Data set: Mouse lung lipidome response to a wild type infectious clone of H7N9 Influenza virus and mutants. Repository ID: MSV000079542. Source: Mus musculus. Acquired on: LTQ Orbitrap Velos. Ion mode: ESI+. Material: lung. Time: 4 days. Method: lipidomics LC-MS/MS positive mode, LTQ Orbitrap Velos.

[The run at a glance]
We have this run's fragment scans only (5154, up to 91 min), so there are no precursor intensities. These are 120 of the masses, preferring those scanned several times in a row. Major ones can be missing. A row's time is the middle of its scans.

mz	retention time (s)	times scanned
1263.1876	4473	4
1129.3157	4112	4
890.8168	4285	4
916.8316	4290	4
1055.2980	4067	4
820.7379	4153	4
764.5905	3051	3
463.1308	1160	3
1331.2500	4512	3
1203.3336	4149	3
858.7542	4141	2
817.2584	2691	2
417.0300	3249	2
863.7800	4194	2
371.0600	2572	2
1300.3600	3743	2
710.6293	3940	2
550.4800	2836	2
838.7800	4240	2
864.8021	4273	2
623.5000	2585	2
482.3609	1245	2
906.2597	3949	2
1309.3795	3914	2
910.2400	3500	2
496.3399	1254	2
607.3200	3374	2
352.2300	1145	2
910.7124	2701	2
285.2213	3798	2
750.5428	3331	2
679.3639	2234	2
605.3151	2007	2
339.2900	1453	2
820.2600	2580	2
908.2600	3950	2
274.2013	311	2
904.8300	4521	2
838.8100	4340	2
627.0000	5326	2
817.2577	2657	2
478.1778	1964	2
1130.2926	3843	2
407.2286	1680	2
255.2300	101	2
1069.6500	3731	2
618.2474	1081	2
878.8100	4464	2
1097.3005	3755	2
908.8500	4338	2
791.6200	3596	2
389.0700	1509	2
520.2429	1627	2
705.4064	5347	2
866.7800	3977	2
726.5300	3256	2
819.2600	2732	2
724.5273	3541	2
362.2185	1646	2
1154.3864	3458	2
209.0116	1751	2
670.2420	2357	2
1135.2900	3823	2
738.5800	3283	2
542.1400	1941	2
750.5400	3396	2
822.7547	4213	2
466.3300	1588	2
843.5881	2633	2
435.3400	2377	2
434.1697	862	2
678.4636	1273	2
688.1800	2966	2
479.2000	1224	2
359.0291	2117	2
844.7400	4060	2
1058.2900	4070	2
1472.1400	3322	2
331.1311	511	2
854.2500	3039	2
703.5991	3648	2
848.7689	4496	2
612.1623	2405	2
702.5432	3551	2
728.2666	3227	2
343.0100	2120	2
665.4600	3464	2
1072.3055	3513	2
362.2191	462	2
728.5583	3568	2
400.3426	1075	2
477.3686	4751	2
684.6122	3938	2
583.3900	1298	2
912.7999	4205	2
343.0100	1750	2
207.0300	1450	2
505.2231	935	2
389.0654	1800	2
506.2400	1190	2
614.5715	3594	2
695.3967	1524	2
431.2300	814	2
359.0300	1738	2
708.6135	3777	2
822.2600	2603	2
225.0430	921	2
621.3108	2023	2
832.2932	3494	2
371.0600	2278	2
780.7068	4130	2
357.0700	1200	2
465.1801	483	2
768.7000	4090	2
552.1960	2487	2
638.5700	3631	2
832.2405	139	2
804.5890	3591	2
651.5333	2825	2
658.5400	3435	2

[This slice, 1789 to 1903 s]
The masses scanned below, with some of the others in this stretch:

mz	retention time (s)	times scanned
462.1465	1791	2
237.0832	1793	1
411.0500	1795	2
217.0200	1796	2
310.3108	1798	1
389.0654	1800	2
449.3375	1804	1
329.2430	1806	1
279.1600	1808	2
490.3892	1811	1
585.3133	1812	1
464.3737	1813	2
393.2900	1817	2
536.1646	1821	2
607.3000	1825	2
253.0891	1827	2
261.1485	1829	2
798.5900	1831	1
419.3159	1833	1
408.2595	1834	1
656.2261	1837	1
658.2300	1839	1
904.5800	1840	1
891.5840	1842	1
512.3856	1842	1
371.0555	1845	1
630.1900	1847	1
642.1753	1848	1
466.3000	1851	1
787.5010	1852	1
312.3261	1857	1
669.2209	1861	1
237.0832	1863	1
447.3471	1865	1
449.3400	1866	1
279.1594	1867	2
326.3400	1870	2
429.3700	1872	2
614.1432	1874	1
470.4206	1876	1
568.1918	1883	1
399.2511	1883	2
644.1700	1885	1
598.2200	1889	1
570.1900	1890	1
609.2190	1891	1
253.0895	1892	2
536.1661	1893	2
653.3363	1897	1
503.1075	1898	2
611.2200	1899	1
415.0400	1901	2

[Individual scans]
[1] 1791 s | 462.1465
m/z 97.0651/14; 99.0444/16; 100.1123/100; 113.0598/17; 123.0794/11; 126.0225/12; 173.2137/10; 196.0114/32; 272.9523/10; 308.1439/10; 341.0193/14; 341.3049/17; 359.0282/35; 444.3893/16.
Likely siloxane background ion. A better scan would help confirm this. Confidence 0.93.

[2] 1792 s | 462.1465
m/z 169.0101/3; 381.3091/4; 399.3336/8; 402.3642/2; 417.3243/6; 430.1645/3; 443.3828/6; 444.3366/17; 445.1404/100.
Likely siloxane background ion. A better scan would help confirm this. Confidence 0.93.

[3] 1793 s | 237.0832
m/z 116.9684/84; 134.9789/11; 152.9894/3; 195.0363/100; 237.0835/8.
Likely inorganic or metal-containing ion. Confidence 0.93.

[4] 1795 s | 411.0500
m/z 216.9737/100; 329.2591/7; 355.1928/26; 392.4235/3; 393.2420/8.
Tentative formulas, best first: C16H15N2O9S+, score 0.33.

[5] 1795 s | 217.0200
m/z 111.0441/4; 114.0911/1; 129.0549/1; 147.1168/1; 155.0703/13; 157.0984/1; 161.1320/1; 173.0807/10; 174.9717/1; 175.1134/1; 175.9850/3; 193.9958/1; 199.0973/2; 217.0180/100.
Unassigned.

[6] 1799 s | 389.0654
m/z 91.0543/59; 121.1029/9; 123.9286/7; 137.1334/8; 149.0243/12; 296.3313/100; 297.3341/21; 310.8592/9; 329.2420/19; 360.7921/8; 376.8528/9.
Fragments with one fitting formula: 137.1334 C10H17+, 91.0543 C7H7+. Often a marker: 91.0543 (benzyl or tropylium); isomers are possible.

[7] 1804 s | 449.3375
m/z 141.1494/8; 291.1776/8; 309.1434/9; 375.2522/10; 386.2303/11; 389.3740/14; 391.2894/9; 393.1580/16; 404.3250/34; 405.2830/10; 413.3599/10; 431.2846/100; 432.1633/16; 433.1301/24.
Best ion formula, uncertain: C26H45N2O4+. A better scan would help confirm this. Much of the strong signal is not assigned to this ion.

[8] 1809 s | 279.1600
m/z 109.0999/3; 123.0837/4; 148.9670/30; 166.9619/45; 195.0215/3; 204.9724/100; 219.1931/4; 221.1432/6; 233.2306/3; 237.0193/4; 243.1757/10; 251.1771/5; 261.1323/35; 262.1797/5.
Ion formula C16H23O4+; adduct and structure open. A better scan would help confirm this. Much of the strong signal is not assigned to this ion.

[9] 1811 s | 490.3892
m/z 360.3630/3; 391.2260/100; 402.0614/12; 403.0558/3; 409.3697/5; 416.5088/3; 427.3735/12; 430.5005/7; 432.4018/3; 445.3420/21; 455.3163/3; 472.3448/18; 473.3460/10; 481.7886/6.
Best ion formula, uncertain: C30H52NO4+. Much of the strong signal is not assigned to this ion.

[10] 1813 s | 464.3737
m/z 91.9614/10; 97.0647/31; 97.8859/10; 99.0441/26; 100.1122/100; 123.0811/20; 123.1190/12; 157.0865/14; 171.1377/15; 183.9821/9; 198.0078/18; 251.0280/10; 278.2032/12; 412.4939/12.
Best ion formula, uncertain: C28H50NO4+. A better scan would help confirm this. Confidence 0.77.
Assigned peaks:
- 171.1377 C10H19O2+
- 157.0865 C8H13O3+
- 123.0811 C8H11O+
- 100.1122 C6H14N+
- 99.0441 C5H7O2+
- 97.0647 C6H9O+

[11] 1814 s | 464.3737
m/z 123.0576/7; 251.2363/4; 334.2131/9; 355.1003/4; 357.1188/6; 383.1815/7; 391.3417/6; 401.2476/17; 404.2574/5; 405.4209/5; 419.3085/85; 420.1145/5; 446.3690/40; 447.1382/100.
Best ion formula, uncertain: C28H50NO4+. Much of the strong signal is not assigned to this ion.

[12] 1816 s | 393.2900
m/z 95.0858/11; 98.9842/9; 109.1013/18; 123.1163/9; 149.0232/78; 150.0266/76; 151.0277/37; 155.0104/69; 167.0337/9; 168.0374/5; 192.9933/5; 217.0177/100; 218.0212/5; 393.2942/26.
Fragments with one fitting formula: 123.1163 C9H15+, 109.1013 C8H13+, 95.0858 C7H11+.

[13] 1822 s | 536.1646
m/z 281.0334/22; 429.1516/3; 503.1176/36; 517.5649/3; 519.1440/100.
Likely siloxane background ion. A better scan would help confirm this. Confidence 0.93.

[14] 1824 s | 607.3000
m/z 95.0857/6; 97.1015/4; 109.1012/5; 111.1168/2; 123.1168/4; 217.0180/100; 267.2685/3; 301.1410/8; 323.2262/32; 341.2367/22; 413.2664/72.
Fragments with one fitting formula: 95.0857 C7H11+. Tentative formulas, best first: C25H53O12P2+, score 0.13.

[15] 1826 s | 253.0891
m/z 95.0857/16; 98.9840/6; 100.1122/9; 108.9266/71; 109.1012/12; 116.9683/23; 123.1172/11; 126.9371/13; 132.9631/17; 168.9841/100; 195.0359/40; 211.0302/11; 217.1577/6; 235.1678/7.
Fragments with one fitting formula: 123.1172 C9H15+, 109.1012 C8H13+, 95.0857 C7H11+.

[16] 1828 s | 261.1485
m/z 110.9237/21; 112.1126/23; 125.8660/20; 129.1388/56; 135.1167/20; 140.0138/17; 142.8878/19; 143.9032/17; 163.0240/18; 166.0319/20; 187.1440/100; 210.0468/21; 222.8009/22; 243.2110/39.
Fragments with one fitting formula: 135.1167 C10H15+, 129.1388 C7H17N2+, 112.1126 C7H14N+.

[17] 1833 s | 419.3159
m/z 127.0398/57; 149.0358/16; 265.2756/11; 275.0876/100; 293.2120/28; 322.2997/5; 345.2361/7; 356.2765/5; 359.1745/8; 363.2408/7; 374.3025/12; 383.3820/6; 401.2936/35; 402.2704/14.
Best ion formula, uncertain: C26H43O4+. Much of the strong signal is not assigned to this ion.

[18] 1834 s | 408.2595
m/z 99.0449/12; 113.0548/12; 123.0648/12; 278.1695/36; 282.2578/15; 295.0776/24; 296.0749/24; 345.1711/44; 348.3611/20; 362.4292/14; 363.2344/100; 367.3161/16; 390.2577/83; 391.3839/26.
Fragments with one fitting formula: 99.0449 C5H7O2+.

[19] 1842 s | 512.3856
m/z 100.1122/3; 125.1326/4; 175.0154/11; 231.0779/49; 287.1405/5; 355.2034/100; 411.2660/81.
Tentative formulas, best first: C29H55NO4P+, score 0.44.

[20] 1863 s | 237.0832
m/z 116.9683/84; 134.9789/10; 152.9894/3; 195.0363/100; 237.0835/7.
Likely inorganic or metal-containing ion. Confidence 0.93.

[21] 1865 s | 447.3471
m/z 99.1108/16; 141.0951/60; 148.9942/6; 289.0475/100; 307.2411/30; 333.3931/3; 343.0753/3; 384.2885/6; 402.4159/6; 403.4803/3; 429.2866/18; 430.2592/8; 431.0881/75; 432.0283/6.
Best ion formula, uncertain: C28H47O4+. A better scan would help confirm this. Much of the strong signal is not assigned to this ion.

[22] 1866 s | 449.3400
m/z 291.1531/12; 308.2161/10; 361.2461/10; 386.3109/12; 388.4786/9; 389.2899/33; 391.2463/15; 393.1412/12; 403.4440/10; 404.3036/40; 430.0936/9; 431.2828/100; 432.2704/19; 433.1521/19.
Best ion formula, uncertain: C26H45N2O4+. A better scan would help confirm this. Much of the strong signal is not assigned to this ion.

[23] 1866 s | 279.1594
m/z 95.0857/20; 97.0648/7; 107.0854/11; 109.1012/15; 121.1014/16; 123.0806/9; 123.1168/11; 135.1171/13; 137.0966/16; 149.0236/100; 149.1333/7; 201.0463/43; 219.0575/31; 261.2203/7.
Ion C16H23O4+, likely [M+H]+ of C16H22O4; structure open. Confidence 0.99.
Assigned peaks:
- 149.1333 C11H17+
- 149.0236 C8H5O3+
- 137.0966 C9H13O+
- 135.1171 C10H15+
- 123.1168 C9H15+
- 123.0806 C8H11O+
- 121.1014 C9H13+
- 109.1012 C8H13+
- 107.0854 C8H11+
- 97.0648 C6H9O+
- 95.0857 C7H11+

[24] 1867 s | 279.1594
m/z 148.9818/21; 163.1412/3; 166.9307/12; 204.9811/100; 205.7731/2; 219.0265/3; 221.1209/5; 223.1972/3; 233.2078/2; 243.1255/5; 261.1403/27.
Ion formula C16H23O4+; adduct and structure open. A better scan would help confirm this. Much of the strong signal is not assigned to this ion.

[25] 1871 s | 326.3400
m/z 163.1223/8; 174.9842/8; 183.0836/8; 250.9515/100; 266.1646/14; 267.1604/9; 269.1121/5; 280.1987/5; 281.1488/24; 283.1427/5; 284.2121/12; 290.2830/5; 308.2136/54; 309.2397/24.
Best ion formula, uncertain: C21H44NO+. A better scan would help confirm this. Much of the strong signal is not assigned to this ion.

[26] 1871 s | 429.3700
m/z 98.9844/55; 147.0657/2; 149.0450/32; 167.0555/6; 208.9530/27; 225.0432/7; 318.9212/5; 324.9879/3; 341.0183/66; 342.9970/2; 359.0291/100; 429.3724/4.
Likely siloxane background ion. Confidence 0.95.

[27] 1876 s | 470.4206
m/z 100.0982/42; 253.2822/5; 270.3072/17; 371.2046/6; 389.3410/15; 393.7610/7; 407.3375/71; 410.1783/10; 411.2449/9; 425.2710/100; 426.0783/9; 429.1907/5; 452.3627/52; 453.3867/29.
Best ion formula, uncertain: C28H56NO4+. Much of the strong signal is not assigned to this ion.

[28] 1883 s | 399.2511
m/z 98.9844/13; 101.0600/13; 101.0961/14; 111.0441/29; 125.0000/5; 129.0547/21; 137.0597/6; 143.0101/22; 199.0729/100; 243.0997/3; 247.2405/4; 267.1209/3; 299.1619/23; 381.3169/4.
Likely Tri(butoxyethyl)phosphate, CCCCOCCOP(=O)(OCCOCCCC)OCCOCCCC or a close isomer (C18H39O7P, [M+H]+). Confidence 0.88. Class: Organic phosphoric acids and derivatives.
Chance of each structure for C18H39O7P [M+H]+:
- Tri(butoxyethyl)phosphate, CCCCOCCOP(=O)(OCCOCCCC)OCCOCCCC, p=44%
- other, p=56%
Assigned peaks:
- 299.1619 C12H28O6P+
- 199.0729 C6H16O5P+
- 143.0101 C2H8O5P+
- 137.0597 C8H9O2+
- 129.0547 C6H9O3+
- 125.0000 C2H6O4P+
- 111.0441 C6H7O2+
- 101.0961 C6H13O+
- 101.0600 C5H9O2+
- 98.9844 H4O4P+

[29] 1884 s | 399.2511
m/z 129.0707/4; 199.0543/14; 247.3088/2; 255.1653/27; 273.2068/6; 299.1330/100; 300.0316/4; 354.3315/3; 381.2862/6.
Ion formula C18H40O7P+; adduct and structure open. A better scan would help confirm this. Much of the strong signal is not assigned to this ion.

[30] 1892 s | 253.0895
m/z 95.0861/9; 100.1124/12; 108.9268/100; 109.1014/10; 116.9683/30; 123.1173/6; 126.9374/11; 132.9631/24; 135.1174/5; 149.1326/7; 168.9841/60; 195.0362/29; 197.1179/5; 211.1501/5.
Fragments with one fitting formula: 149.1326 C11H17+, 123.1173 C9H15+, 109.1014 C8H13+, 95.0861 C7H11+.

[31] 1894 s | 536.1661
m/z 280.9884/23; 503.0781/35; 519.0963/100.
Likely siloxane background ion. A better scan would help confirm this. Confidence 0.93.

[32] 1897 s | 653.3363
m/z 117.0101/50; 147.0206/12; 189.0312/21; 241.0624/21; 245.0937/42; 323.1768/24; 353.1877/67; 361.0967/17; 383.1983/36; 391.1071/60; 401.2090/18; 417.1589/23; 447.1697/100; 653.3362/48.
Best ion formula, uncertain: C34H55O8P2+. Confidence 0.57.
Assigned peaks:
- 653.3362 C34H55O8P2+ precursor
- 447.1697 C20H33O7P2+
- 417.1589 C19H31O6P2+
- 391.1071 C16H25O7P2+
- 383.1983 C20H32O5P+
- 361.0967 C15H23O6P2+
- 353.1877 C19H30O4P+
- 323.1768 C18H28O3P+
- 245.0937 C11H18O4P+
- 241.0624 C11H14O4P+
- 189.0312 C7H10O4P+
- 147.0206 C5H8O3P+

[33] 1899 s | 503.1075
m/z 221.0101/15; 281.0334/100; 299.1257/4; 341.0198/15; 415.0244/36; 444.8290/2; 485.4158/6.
Likely siloxane background ion. A better scan would help confirm this. Confidence 0.93.

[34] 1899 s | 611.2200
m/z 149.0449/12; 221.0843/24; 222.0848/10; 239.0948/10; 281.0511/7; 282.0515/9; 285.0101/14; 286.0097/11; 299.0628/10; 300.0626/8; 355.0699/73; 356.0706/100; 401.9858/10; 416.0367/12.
Likely siloxane background ion. Confidence 0.95.

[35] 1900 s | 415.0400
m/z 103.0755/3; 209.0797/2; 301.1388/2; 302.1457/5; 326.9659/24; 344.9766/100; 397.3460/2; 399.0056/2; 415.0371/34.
Likely inorganic or metal-containing ion. Confidence 0.80.

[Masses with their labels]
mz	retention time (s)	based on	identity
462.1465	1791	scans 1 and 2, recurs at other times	probably a siloxane background ion (perhaps background, or a peak's tail)
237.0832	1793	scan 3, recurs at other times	probably an inorganic or metal-containing ion (perhaps background, or a peak's tail)
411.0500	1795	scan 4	unassigned
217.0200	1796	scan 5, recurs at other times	unassigned (perhaps background, or a peak's tail)
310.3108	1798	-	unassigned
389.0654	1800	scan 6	unassigned
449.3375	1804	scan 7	tentatively C26H45N2O4+ (the spectrum may be mixed)
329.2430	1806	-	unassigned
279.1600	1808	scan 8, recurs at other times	probably C16H23O4+ (the spectrum may be mixed) (perhaps background, or a peak's tail)
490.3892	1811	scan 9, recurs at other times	tentatively C30H52NO4+ (the spectrum may be mixed) (perhaps background, or a peak's tail)
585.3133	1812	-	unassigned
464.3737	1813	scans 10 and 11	tentatively C28H50NO4+
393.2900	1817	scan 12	unassigned
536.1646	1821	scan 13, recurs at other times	probably a siloxane background ion (perhaps background, or a peak's tail)
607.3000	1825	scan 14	unassigned
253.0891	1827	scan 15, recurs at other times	unassigned (perhaps background, or a peak's tail)
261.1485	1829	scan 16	unassigned
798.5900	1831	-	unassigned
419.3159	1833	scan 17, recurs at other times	tentatively C26H43O4+ (the spectrum may be mixed) (perhaps background, or a peak's tail)
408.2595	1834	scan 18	unassigned
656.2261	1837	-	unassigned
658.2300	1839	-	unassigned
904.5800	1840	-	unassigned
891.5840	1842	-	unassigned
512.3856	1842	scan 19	unassigned
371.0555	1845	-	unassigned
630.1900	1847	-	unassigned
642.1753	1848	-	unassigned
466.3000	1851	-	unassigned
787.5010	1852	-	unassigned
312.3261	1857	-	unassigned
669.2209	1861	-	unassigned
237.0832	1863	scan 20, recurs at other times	probably an inorganic or metal-containing ion (perhaps background, or a peak's tail)
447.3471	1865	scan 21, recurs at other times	tentatively C28H47O4+ (the spectrum may be mixed) (perhaps background, or a peak's tail)
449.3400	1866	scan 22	tentatively C26H45N2O4+ (the spectrum may be mixed)
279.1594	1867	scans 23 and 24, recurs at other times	probably C16H22O4 [M+H]+ (perhaps background, or a peak's tail)
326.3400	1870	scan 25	tentatively C21H44NO+ (the spectrum may be mixed)
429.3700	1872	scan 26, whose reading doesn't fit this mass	unassigned
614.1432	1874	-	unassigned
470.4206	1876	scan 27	tentatively C28H56NO4+ (the spectrum may be mixed)
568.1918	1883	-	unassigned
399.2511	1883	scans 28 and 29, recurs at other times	likely Tri(butoxyethyl)phosphate or an isomer, C18H39O7P [M+H]+, usually a lab contaminant (perhaps background, or a peak's tail)
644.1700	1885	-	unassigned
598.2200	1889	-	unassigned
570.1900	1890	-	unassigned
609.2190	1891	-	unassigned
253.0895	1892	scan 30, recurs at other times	unassigned (perhaps background, or a peak's tail)
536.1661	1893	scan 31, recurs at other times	probably a siloxane background ion (perhaps background, or a peak's tail)
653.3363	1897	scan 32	tentatively C34H55O8P2+
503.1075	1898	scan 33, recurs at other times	probably a siloxane background ion (perhaps background, or a peak's tail)
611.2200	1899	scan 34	probably a siloxane background ion
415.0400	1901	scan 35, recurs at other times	probably an inorganic or metal-containing ion (perhaps background, or a peak's tail)